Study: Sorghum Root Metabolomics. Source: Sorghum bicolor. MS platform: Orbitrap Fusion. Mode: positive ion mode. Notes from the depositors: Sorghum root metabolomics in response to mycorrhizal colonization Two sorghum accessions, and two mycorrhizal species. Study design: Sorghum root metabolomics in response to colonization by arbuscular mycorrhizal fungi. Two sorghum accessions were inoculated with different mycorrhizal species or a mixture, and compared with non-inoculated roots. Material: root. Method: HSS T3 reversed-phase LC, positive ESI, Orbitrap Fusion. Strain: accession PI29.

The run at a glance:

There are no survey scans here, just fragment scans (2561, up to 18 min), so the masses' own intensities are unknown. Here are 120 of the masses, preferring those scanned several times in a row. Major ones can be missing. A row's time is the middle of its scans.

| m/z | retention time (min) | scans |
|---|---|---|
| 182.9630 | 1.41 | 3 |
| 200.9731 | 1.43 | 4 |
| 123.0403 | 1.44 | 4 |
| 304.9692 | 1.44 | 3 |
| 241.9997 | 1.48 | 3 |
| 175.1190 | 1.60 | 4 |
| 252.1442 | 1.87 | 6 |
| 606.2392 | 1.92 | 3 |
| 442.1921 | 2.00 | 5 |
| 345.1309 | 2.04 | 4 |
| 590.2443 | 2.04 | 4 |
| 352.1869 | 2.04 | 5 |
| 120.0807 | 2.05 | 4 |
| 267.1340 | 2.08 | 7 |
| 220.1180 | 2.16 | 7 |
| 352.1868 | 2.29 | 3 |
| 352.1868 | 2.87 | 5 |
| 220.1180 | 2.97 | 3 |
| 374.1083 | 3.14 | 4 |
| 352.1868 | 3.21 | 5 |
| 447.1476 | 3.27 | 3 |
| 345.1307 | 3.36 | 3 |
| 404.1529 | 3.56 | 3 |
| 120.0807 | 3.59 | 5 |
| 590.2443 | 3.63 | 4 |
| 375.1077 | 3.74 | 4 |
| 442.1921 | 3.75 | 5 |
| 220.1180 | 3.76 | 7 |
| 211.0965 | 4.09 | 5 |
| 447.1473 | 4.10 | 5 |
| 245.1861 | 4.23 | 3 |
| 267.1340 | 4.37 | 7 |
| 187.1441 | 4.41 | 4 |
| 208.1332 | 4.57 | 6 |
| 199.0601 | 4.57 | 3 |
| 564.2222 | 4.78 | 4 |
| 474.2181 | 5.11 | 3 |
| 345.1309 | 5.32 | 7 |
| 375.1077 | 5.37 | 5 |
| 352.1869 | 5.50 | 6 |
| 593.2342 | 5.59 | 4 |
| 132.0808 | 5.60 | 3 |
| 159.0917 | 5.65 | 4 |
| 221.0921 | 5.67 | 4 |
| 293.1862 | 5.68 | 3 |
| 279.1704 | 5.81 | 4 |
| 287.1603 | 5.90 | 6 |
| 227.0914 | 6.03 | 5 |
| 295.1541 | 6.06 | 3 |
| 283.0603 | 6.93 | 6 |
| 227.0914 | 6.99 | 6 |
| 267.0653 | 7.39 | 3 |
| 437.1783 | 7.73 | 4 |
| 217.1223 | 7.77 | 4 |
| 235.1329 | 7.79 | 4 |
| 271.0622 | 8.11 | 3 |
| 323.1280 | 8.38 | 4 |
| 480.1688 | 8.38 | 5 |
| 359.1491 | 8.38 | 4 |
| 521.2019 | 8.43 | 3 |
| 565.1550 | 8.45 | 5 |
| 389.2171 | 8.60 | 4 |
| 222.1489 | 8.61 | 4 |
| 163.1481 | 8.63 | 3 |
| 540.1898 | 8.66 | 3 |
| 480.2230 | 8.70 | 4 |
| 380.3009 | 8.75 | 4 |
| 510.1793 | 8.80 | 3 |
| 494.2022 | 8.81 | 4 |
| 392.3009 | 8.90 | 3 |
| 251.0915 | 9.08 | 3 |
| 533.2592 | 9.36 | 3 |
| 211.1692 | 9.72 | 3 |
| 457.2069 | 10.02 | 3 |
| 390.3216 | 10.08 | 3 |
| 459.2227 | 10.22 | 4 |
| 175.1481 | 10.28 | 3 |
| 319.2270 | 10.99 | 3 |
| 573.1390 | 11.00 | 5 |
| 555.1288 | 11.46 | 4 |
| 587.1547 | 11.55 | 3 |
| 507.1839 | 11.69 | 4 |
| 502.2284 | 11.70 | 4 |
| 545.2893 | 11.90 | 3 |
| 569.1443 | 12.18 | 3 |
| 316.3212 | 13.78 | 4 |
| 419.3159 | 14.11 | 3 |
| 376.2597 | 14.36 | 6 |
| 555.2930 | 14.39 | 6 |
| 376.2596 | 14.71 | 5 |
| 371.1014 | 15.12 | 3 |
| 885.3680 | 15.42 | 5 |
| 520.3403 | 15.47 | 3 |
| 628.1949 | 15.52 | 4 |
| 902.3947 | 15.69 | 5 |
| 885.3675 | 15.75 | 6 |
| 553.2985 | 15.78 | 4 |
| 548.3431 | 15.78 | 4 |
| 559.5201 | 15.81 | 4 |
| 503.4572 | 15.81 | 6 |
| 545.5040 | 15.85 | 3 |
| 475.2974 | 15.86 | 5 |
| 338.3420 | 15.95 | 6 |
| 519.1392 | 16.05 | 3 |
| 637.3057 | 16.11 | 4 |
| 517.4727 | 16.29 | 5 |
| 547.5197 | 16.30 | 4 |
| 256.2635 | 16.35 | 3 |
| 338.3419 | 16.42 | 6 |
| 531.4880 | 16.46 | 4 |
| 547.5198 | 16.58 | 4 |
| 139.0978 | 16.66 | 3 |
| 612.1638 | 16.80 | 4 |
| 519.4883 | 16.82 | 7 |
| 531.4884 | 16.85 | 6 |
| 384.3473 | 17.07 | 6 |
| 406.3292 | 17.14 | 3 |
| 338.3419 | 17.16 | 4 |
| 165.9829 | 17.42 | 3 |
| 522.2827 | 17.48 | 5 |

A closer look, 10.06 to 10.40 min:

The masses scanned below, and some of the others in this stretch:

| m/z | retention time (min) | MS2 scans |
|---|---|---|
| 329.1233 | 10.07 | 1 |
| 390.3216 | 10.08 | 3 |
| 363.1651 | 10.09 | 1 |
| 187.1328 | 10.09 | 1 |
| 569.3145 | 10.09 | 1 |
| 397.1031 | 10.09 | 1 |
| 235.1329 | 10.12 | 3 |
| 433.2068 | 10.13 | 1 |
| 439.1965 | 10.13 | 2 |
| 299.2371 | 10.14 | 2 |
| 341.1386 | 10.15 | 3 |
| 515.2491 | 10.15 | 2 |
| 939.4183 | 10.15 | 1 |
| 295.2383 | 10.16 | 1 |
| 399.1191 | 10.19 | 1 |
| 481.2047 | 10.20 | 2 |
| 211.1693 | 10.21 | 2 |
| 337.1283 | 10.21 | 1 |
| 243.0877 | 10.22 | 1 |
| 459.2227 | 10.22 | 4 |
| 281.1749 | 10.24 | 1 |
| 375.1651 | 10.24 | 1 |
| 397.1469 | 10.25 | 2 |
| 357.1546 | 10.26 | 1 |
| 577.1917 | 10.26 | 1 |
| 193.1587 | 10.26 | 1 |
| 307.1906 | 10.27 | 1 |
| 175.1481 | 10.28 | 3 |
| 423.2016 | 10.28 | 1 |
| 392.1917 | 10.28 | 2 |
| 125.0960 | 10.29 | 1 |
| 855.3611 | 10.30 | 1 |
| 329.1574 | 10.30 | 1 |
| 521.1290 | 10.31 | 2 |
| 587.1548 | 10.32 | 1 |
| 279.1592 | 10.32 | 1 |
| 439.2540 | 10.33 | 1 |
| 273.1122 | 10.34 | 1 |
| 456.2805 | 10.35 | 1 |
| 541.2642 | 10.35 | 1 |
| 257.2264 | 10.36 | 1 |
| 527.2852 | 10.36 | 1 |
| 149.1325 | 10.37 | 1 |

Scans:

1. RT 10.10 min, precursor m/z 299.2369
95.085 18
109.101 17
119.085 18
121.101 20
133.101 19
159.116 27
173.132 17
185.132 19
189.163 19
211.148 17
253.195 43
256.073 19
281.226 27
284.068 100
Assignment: Composition C21H31O+; not identified further. Confidence 1.00.
Peak formulas, by exact mass:
  95.085 C7H11+
  109.101 C8H13+
  119.085 C9H11+
  121.101 C9H13+
  133.101 C10H13+
  159.116 C12H15+
  173.132 C13H17+
  185.132 C14H17+
  189.163 C14H21+
  211.148 C16H19+
  253.195 C19H25+
  281.226 C21H29+

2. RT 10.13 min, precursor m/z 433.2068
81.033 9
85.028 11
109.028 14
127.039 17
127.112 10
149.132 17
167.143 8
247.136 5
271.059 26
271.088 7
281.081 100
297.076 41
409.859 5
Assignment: By mass alone: 149.132 C11H17+, 127.112 C8H15O+, 127.039 C6H7O3+, 109.028 C6H5O2+, 85.028 C4H5O2+, 81.033 C5H5O+.

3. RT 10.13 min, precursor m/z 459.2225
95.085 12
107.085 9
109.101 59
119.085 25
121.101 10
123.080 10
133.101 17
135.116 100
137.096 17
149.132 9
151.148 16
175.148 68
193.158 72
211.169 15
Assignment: [M+H]+ of C22H34O10; a weak lead is CC1=CC(=O)CC(C)(C)C1CCC(C)OC1OC(COC(=O)CC(=O)O)C(O)C(O)C1O or something close to it. Confidence 0.69. Class: Fatty Acyls.
Peak formulas, by exact mass:
  95.085 C7H11+
  107.085 C8H11+
  109.101 C8H13+
  119.085 C9H11+
  121.101 C9H13+
  123.080 C8H11O+
  133.101 C10H13+
  135.116 C10H15+
  137.096 C9H13O+
  149.132 C11H17+
  151.148 C11H19+
  175.148 C13H19+
  193.158 C13H21O+
  211.169 C13H23O2+

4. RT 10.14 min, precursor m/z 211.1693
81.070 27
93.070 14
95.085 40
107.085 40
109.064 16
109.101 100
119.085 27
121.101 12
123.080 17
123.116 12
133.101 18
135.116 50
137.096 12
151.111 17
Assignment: Composition C13H23O2+; not identified further. Confidence 1.00.
Peak formulas, by exact mass:
  81.070 C6H9+
  93.070 C7H9+
  95.085 C7H11+
  107.085 C8H11+
  109.064 C7H9O+
  109.101 C8H13+
  121.101 C9H13+
  123.080 C8H11O+
  123.116 C9H15+
  133.101 C10H13+
  135.116 C10H15+
  137.096 C9H13O+
  151.111 C10H15O+

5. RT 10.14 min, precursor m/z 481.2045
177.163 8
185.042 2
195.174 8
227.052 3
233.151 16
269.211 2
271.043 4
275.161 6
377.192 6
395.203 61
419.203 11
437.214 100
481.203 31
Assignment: Elutes with scan 3, and the two masses fit one molecule, C22H34O10, as [M+H]+ there and [M+Na]+ here. The ion is then C22H34NaO10+.
Ranked candidates for C22H34O10 [M+Na]+:
  17% CC1=CC(=O)CC(C)(C)C1CCC(C)OC1OC(COC(=O)CC(=O)O)C(O)C(O)C1O
  83% other
Peak formulas, by exact mass:
  177.163 C13H21+
  195.174 C13H23O+
  233.151 C13H22NaO2+
  275.161 C15H24NaO3+
  377.192 C19H30NaO6+
  395.203 C19H32NaO7+
  419.203 C21H32NaO7+
  437.214 C21H34NaO8+
  481.203 C22H34NaO10+ (precursor)

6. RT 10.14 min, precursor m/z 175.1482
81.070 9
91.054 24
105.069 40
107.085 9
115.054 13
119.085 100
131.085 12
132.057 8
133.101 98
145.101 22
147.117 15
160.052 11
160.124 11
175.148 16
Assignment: Composition C13H19+; not identified further. Confidence 1.00.
Peak formulas, by exact mass:
  81.070 C6H9+
  91.054 C7H7+
  105.069 C8H9+
  107.085 C8H11+
  119.085 C9H11+
  131.085 C10H11+
  133.101 C10H13+
  145.101 C11H13+
  147.117 C11H15+
  160.124 C12H16+•
  175.148 C13H19+ (precursor)

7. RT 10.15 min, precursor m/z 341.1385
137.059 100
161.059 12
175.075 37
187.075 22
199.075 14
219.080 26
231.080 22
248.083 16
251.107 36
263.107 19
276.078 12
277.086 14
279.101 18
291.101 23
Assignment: Composition C20H21O5+; not identified further. Confidence 1.00.
Ranked candidates for C20H22O6 [M+H-H2O]+:
  9% Dehydrodiconiferyl alcohol, COc1cc(C2Oc3c(OC)cc(C=CCO)cc3C2CO)ccc1O
  3% COc1cc(C2Oc3cc(C=CCO)cc(OC)c3C2CO)ccc1O
  88% other
Peak formulas, by exact mass:
  137.059 C8H9O2+
  161.059 C10H9O2+
  175.075 C11H11O2+
  187.075 C12H11O2+
  199.075 C13H11O2+
  219.080 C16H11O+
  231.080 C17H11O+
  248.083 C17H12O2+•
  251.107 C17H15O2+
  263.107 C18H15O2+
  276.078 C18H12O3+•
  277.086 C18H13O3+
  279.101 C18H15O3+
  291.101 C19H15O3+

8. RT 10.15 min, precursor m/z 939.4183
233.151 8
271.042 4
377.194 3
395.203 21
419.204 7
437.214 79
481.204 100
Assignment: Comes out with scan 3, and the two masses fit one molecule, C22H34O10, as [M+H]+ there and [2M+Na]+ here. So this ion is probably C44H68NaO20+.
Peak formulas, by exact mass:
  233.151 C13H22NaO2+
  395.203 C19H32NaO7+
  419.204 C23H31O7+
  437.214 C21H34NaO8+

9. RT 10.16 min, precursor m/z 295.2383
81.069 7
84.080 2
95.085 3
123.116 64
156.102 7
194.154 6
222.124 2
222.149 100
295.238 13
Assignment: Likely formula C17H30N2O2 ([M+H]+, ion C17H31N2O2+). Confidence 0.99.
Ranked candidates for C17H30N2O2 [M+H]+:
  7% CC1(C)CC(N2C(=O)CC(C(C)(C)C)C2=O)CC(C)(C)N1
  5% CCC(C)C1CC(=O)N(C2CC(C)(C)NC(C)(C)C2)C1=O
  4% CCCCC1CC(=O)N(C2CC(C)(C)NC(C)(C)C2)C1=O
  3% CC(C)CC1CC(=O)N(C2CC(C)(C)NC(C)(C)C2)C1=O
  81% other
Peak formulas, by exact mass:
  81.069 C6H9+
  123.116 C9H15+
  156.102 C8H14NO2+
  194.154 C12H20NO+
  222.149 C13H20NO2+
  295.238 C17H31N2O2+ (precursor)

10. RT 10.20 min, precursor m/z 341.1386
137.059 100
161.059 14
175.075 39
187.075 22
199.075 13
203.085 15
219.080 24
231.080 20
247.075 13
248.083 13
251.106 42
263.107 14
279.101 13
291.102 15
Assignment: Composition C20H21O5+; not identified further. Confidence 1.00.
Peak formulas, by exact mass:
  137.059 C8H9O2+
  161.059 C10H9O2+
  175.075 C11H11O2+
  187.075 C12H11O2+
  199.075 C13H11O2+
  203.085 C16H11+
  219.080 C16H11O+
  231.080 C17H11O+
  247.075 C17H11O2+
  248.083 C17H12O2+•
  251.106 C17H15O2+
  279.101 C18H15O3+

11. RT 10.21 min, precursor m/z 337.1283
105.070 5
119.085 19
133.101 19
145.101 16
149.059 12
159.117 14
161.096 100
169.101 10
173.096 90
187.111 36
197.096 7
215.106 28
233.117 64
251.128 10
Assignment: Likely formula C17H20O7 ([M+H]+, ion C17H21O7+). Confidence 0.96.
Peak formulas, by exact mass:
  105.070 C8H9+
  119.085 C9H11+
  133.101 C10H13+
  145.101 C11H13+
  149.059 C9H9O2+
  159.117 C12H15+
  161.096 C11H13O+
  169.101 C13H13+
  173.096 C12H13O+
  187.111 C13H15O+
  197.096 C14H13O+
  215.106 C14H15O2+
  233.117 C14H17O3+
  251.128 C14H19O4+

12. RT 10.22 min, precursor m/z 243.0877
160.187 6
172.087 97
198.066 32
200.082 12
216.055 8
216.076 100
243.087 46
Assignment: [M+H]+ of C12H10N4O2: lumichrome, Cc1cc2nc3[nH]c(=O)[nH]c(=O)c3nc2cc1C. Confidence 0.94. Class: Pteridines and derivatives.
Ranked candidates for C12H10N4O2 [M+H]+:
  94% lumichrome, Cc1cc2nc3[nH]c(=O)[nH]c(=O)c3nc2cc1C
  6% other
Peak formulas, by exact mass:
  172.087 C10H10N3+
  198.066 C11H8N3O+
  200.082 C11H10N3O+
  216.076 C11H10N3O2+
  243.087 C12H11N4O2+ (precursor)

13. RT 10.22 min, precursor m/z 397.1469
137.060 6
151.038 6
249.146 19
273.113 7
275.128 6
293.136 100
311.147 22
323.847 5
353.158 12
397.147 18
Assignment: Composition C17H26NaO9+; not identified further. May be an in-source fragment. Confidence 1.00.
Peak formulas, by exact mass:
  137.060 C8H9O2+
  151.038 C8H7O3+
  249.146 C13H22NaO3+
  293.136 C14H22NaO5+
  397.147 C17H26NaO9+ (precursor)

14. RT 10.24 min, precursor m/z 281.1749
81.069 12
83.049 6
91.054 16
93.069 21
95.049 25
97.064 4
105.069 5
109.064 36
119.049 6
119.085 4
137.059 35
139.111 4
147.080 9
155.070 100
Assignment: Likely formula C16H24O4 ([M+H]+, ion C16H25O4+). Confidence 0.93.
Peak formulas, by exact mass:
  81.069 C6H9+
  83.049 C5H7O+
  91.054 C7H7+
  93.069 C7H9+
  95.049 C6H7O+
  97.064 C6H9O+
  105.069 C8H9+
  109.064 C7H9O+
  119.049 C8H7O+
  119.085 C9H11+
  137.059 C8H9O2+
  139.111 C9H15O+
  147.080 C10H11O+
  155.070 C8H11O3+

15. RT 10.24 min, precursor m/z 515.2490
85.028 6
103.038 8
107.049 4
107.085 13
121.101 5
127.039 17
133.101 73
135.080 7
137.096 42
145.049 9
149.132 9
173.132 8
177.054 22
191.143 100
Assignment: Composition C25H39O11+; not identified further. Confidence 1.00.
Peak formulas, by exact mass:
  85.028 C4H5O2+
  103.038 C4H7O3+
  107.049 C7H7O+
  107.085 C8H11+
  121.101 C9H13+
  127.039 C6H7O3+
  133.101 C10H13+
  135.080 C9H11O+
  137.096 C9H13O+
  145.049 C6H9O4+
  149.132 C11H17+
  173.132 C13H17+
  177.054 C10H9O3+
  191.143 C13H19O+

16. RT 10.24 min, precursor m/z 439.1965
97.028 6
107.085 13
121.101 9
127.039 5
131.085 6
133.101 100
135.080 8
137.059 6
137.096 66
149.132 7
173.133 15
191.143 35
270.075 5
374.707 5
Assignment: Composition C22H31O9+; not identified further. Confidence 0.94.
Peak formulas, by exact mass:
  97.028 C5H5O2+
  107.085 C8H11+
  121.101 C9H13+
  127.039 C6H7O3+
  131.085 C10H11+
  133.101 C10H13+
  135.080 C9H11O+
  137.059 C8H9O2+
  137.096 C9H13O+
  149.132 C11H17+
  173.133 C13H17+
  191.143 C13H19O+

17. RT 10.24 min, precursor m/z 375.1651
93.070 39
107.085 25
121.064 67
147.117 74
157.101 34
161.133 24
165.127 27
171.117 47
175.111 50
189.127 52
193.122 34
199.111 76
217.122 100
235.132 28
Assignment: [M+H]+ of C17H26O9; a weak lead is CC(CC=CCC(C)C(CC(=O)O)OC(=O)CC(=O)O)C(O)CC(=O)O or something close to it. Confidence 0.67.
Peak formulas, by exact mass:
  93.070 C7H9+
  107.085 C8H11+
  121.064 C8H9O+
  147.117 C11H15+
  157.101 C12H13+
  161.133 C12H17+
  165.127 C11H17O+
  171.117 C13H15+
  175.111 C12H15O+
  189.127 C13H17O+
  193.122 C12H17O2+
  199.111 C14H15O+
  217.122 C14H17O2+
  235.132 C14H19O3+

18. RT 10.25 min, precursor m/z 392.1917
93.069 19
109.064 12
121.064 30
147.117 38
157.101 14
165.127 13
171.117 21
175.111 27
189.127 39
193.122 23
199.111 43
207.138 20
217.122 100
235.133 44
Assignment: Appears at about the same time as scan 17, and the two masses fit one molecule, C17H26O9, as [M+H]+ there and [M+NH4]+ here. Likely CC(CC=CCC(C)C(CC(=O)O)OC(=O)CC(=O)O)C(O)CC(=O)O or a close isomer (C17H26O9, [M+NH4]+). Confidence 0.73.
Peak formulas, by exact mass:
  93.069 C7H9+
  109.064 C7H9O+
  121.064 C8H9O+
  147.117 C11H15+
  157.101 C12H13+
  165.127 C11H17O+
  171.117 C13H15+
  175.111 C12H15O+
  189.127 C13H17O+
  193.122 C12H17O2+
  199.111 C14H15O+
  207.138 C13H19O2+
  217.122 C14H17O2+
  235.133 C14H19O3+

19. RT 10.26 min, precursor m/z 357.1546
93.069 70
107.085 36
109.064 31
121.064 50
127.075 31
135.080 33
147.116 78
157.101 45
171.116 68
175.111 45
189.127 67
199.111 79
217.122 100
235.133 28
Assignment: Appears at about the same time as scan 18, and together they fit one molecule, C17H26O9, as [M+NH4]+ there and [M+H-H2O]+ here. So this ion is probably C17H25O8+.
Peak formulas, by exact mass:
  93.069 C7H9+
  107.085 C8H11+
  109.064 C7H9O+
  121.064 C8H9O+
  127.075 C7H11O2+
  135.080 C9H11O+
  147.116 C11H15+
  157.101 C12H13+
  171.116 C13H15+
  175.111 C12H15O+
  189.127 C13H17O+
  199.111 C14H15O+
  217.122 C14H17O2+
  235.133 C14H19O3+

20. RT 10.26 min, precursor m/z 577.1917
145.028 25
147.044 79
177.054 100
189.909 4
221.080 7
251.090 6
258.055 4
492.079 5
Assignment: Composition C28H33O13+; not identified further. Confidence 0.98. Class: Glycerolipids.
Peak formulas, by exact mass:
  145.028 C9H5O2+
  147.044 C9H7O2+
  177.054 C10H9O3+
  221.080 C12H13O4+
  251.090 C13H15O5+

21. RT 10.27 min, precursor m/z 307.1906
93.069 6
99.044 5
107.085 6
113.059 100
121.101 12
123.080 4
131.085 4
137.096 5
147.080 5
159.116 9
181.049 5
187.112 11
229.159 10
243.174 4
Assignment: Composition C18H27O4+; not identified further. Confidence 0.99.
Peak formulas, by exact mass:
  93.069 C7H9+
  99.044 C5H7O2+
  107.085 C8H11+
  113.059 C6H9O2+
  121.101 C9H13+
  123.080 C8H11O+
  131.085 C10H11+
  137.096 C9H13O+
  147.080 C10H11O+
  159.116 C12H15+
  181.049 C9H9O4+
  187.112 C13H15O+
  229.159 C16H21O+
  243.174 C17H23O+

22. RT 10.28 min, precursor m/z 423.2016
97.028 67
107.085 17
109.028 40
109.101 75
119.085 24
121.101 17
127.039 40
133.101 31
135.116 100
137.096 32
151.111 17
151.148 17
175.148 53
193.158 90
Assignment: Appears at about the same time as scan 3, and the two masses fit one molecule, C22H34O10, as [M+H]+ there and [M+H-2H2O]+ here. The ion is then C22H31O8+.
Peak formulas, by exact mass:
  97.028 C5H5O2+
  107.085 C8H11+
  109.028 C6H5O2+
  109.101 C8H13+
  119.085 C9H11+
  121.101 C9H13+
  127.039 C6H7O3+
  133.101 C10H13+
  135.116 C10H15+
  137.096 C9H13O+
  151.111 C10H15O+
  151.148 C11H19+
  175.148 C13H19+
  193.158 C13H21O+

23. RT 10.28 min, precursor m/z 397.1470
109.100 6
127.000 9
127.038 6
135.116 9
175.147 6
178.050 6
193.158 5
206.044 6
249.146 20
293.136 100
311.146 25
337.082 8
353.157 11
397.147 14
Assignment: Elutes with scan 18, and the two masses fit one molecule, C17H26O9, as [M+NH4]+ there and [M+Na]+ here. The ion is then C17H26NaO9+.
Peak formulas, by exact mass:
  109.100 C8H13+
  127.000 C3H4NaO4+
  127.038 C6H7O3+
  135.116 C10H15+
  175.147 C13H19+
  193.158 C13H21O+
  249.146 C13H22NaO3+
  293.136 C14H22NaO5+
  397.147 C17H26NaO9+ (precursor)

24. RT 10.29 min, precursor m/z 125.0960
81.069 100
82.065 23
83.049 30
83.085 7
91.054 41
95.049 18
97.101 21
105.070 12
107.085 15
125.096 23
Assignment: Likely formula C8H12O ([M+H]+, ion C8H13O+). Confidence 0.92.
Ranked candidates for C8H12O [M+H]+:
  6% 3,4-dimethyl-2-methylidenecyclopentan-1-one, C=C1C(=O)CC(C)C1C
  4% 4,4-dimethyl-2-methylidenecyclopentan-1-one, C=C1CC(C)(C)CC1=O
  90% other
Peak formulas, by exact mass:
  81.069 C6H9+
  83.049 C5H7O+
  83.085 C6H11+
  91.054 C7H7+
  95.049 C6H7O+
  97.101 C7H13+
  107.085 C8H11+
  125.096 C8H13O+ (precursor)

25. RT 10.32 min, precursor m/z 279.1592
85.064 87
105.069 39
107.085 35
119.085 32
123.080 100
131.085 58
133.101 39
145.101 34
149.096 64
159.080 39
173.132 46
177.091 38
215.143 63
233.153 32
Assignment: Likely formula C16H22O4 ([M+H]+, ion C16H23O4+). Confidence 0.97.
Peak formulas, by exact mass:
  85.064 C5H9O+
  105.069 C8H9+
  107.085 C8H11+
  119.085 C9H11+
  123.080 C8H11O+
  131.085 C10H11+
  133.101 C10H13+
  145.101 C11H13+
  149.096 C10H13O+
  159.080 C11H11O+
  173.132 C13H17+
  177.091 C11H13O2+
  215.143 C15H19O+
  233.153 C15H21O2+

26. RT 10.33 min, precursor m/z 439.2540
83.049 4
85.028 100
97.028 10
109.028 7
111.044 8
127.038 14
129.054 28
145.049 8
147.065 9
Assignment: Likely formula C20H38O10 ([M+H]+, ion C20H39O10+). Confidence 0.97. Class: Fatty Acyls.
Ranked candidates for C20H38O10 [M+H]+:
  11% CCCCCCCCOC1OC(CO)C(O)C(O)C1OC1OC(C)C(O)C(O)C1O
  4% CCCCCCCCOC1OC(CO)C(OC2OC(C)C(O)C(O)C2O)C(O)C1O
  4% CCCCCCCCOC1OC(COC2OC(C)C(O)C(O)C2O)C(O)C(O)C1O
  3% CCCCCCCCOC1OC(CO)C(O)C(OC2OC(C)C(O)C(O)C2O)C1O
  78% other
Peak formulas, by exact mass:
  83.049 C5H7O+
  85.028 C4H5O2+
  97.028 C5H5O2+
  109.028 C6H5O2+
  111.044 C6H7O2+
  127.038 C6H7O3+
  129.054 C6H9O3+
  145.049 C6H9O4+
  147.065 C6H11O4+

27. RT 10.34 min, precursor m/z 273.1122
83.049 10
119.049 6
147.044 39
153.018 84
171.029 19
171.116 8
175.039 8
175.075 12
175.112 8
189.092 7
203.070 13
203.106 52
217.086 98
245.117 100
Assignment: Composition C16H17O4+; not identified further. Confidence 0.99.
Peak formulas, by exact mass:
  83.049 C5H7O+
  119.049 C8H7O+
  147.044 C9H7O2+
  153.018 C7H5O4+
  171.116 C13H15+
  175.039 C10H7O3+
  175.075 C11H11O2+
  175.112 C12H15O+
  203.070 C12H11O3+
  203.106 C13H15O2+
  217.086 C13H13O3+
  245.117 C15H17O3+

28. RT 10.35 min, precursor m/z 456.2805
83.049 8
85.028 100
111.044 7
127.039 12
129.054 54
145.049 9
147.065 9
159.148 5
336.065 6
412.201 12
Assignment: Appears at about the same time as scan 26, and together they fit one molecule, C20H38O10, as [M+H]+ there and [M+NH4]+ here. [M+NH4]+ of C20H38O10; a weak lead is CCCCCCCCOC1OC(COC2OC(C)C(O)C(O)C2O)C(O)C(O)C1O or something close to it. Confidence 0.51.
Ranked candidates for C20H38O10 [M+NH4]+:
  16% CCCCCCCCOC1OC(COC2OC(C)C(O)C(O)C2O)C(O)C(O)C1O
  5% CCCCCCCCOC1OC(CO)C(O)C(O)C1OC1OC(C)C(O)C(O)C1O
  5% CCCCCCCCOC1OC(CO)C(OC2OC(C)C(O)C(O)C2O)C(O)C1O
  4% CCCCCCCCOC1OC(CO)C(O)C(OC2OC(C)C(O)C(O)C2O)C1O
  70% other
Peak formulas, by exact mass:
  83.049 C5H7O+
  85.028 C4H5O2+
  111.044 C6H7O2+
  127.039 C6H7O3+
  129.054 C6H9O3+
  145.049 C6H9O4+
  147.065 C6H11O4+

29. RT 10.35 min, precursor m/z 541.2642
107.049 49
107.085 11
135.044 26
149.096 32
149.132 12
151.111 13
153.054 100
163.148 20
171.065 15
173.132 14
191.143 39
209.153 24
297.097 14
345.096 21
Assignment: Composition C27H41O11+; not identified further. Confidence 0.98.
Peak formulas, by exact mass:
  107.049 C7H7O+
  107.085 C8H11+
  135.044 C8H7O2+
  149.096 C10H13O+
  149.132 C11H17+
  151.111 C10H15O+
  153.054 C8H9O3+
  163.148 C12H19+
  171.065 C8H11O4+
  173.132 C13H17+
  191.143 C13H19O+
  209.153 C13H21O2+

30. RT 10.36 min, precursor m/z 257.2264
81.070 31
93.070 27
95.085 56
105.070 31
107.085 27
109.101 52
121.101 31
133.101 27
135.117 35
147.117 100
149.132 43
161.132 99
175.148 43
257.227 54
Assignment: Candidate ion formulas, none certain: C19H29+ 0.84. Under C19H29+: fragment formulas: 175.148 C13H19+, 161.132 C12H17+, 149.132 C11H17+, 147.117 C11H15+, 135.117 C10H15+, 133.101 C10H13+, 121.101 C9H13+, 109.101 C8H13+, 107.085 C8H11+, 105.070 C8H9+, 95.085 C7H11+, 93.070 C7H9+, 81.070 C6H9+.

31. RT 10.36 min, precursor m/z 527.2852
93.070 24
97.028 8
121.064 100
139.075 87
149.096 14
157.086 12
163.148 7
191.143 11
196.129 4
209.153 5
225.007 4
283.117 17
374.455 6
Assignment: Composition C27H43O10+; not identified further. Confidence 0.95.
Peak formulas, by exact mass:
  93.070 C7H9+
  97.028 C5H5O2+
  121.064 C8H9O+
  139.075 C8H11O2+
  149.096 C10H13O+
  157.086 C8H13O3+
  163.148 C12H19+
  191.143 C13H19O+
  209.153 C13H21O2+
  283.117 C14H19O6+

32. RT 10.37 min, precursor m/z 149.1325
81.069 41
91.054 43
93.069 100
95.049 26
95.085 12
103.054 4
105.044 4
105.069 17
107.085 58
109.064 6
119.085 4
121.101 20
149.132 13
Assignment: Composition C11H17+; not identified further. Confidence 1.00.
Peak formulas, by exact mass:
  81.069 C6H9+
  91.054 C7H7+
  93.069 C7H9+
  95.085 C7H11+
  105.069 C8H9+
  107.085 C8H11+
  121.101 C9H13+
  149.132 C11H17+ (precursor)

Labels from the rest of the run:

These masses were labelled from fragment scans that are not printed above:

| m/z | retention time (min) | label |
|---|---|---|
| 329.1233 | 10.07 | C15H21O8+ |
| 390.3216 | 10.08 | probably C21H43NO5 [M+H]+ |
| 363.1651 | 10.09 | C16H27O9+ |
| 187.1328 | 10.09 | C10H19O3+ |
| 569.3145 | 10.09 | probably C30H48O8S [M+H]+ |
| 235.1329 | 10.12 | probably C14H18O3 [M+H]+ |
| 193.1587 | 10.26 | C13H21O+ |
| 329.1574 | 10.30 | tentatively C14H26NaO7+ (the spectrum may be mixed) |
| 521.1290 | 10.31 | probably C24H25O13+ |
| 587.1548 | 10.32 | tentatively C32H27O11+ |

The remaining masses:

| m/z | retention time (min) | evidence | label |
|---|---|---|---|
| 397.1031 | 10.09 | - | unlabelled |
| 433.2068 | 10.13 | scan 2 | unlabelled |
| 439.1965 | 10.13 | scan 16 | C22H31O9+ |
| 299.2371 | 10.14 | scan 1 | C21H31O+ |
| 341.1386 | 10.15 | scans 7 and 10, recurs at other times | C20H21O5+ (perhaps background, or a peak's tail) |
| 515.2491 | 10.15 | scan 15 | C25H39O11+ |
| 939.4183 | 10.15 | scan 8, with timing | probably [2M+Na]+ of the molecule that gives 459.2227 (C22H34O10) |
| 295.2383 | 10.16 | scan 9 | probably C17H30N2O2 [M+H]+ |
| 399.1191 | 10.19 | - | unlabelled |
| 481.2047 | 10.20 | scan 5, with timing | probably [M+Na]+ of the molecule that gives 459.2227 (C22H34O10) |
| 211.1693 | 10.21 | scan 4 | C13H23O2+ |
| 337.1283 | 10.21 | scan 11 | probably C17H20O7 [M+H]+ |
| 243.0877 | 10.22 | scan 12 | lumichrome, C12H10N4O2 [M+H]+ |
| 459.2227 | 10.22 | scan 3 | tentatively CC1=CC(=O)CC(C)(C)C1CCC(C)OC1OC(COC(=O)CC(=O)O)C(O)C(O)C1O or an isomer, C22H34O10 [M+H]+ |
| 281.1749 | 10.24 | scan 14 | probably C16H24O4 [M+H]+ |
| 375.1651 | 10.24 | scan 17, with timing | probably [M+H]+ of the molecule that gives 392.1917 (C17H26O9) |
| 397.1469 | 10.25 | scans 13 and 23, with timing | probably [M+Na]+ of the molecule that gives 392.1917 (C17H26O9) |
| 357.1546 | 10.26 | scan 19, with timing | probably [M+H-H2O]+ of the molecule that gives 392.1917 (C17H26O9) |
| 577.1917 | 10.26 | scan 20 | C28H33O13+ |
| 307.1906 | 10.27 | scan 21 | C18H27O4+ |
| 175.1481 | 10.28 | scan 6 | C13H19+ |
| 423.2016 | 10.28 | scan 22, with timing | probably [M+H-2H2O]+ of the molecule that gives 459.2227 (C22H34O10) |
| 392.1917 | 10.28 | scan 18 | likely CC(CC=CCC(C)C(CC(=O)O)OC(=O)CC(=O)O)C(O)CC(=O)O or an isomer, C17H26O9 [M+NH4]+ |
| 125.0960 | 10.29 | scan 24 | probably C8H12O [M+H]+ |
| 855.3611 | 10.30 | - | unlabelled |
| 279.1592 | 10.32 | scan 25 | probably C16H22O4 [M+H]+ |
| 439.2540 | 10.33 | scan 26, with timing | probably [M+H]+ of the molecule that gives 456.2805 (C20H38O10) |
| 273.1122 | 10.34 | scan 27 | C16H17O4+ |
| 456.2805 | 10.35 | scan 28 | tentatively CCCCCCCCOC1OC(COC2OC(C)C(O)C(O)C2O)C(O)C(O)C1O or an isomer, C20H38O10 [M+NH4]+ |
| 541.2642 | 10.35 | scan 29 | C27H41O11+ |
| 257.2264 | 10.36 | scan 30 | unlabelled |
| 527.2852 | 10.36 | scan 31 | C27H43O10+ |
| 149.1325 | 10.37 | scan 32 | C11H17+ |

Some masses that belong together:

- At 10.22 min, 4 masses probably come from one molecule, tentatively CC1=CC(=O)CC(C)(C)C1CCC(C)OC1OC(COC(=O)CC(=O)O)C(O)C(O)C1O or an isomer (C22H34O10): 459.2227 [M+H]+, 481.2047 [M+Na]+, 423.2016 [M+H-2H2O]+ and 939.4183 [2M+Na]+.
- At 10.28 min, 4 masses probably come from one molecule, likely CC(CC=CCC(C)C(CC(=O)O)OC(=O)CC(=O)O)C(O)CC(=O)O or an isomer (C17H26O9): 392.1917 [M+NH4]+, 375.1651 [M+H]+, 397.1469 [M+Na]+ and 357.1546 [M+H-H2O]+.
- At 10.35 min, 2 masses probably come from one molecule, tentatively CCCCCCCCOC1OC(COC2OC(C)C(O)C(O)C2O)C(O)C(O)C1O or an isomer (C20H38O10): 456.2805 [M+NH4]+ and 439.2540 [M+H]+.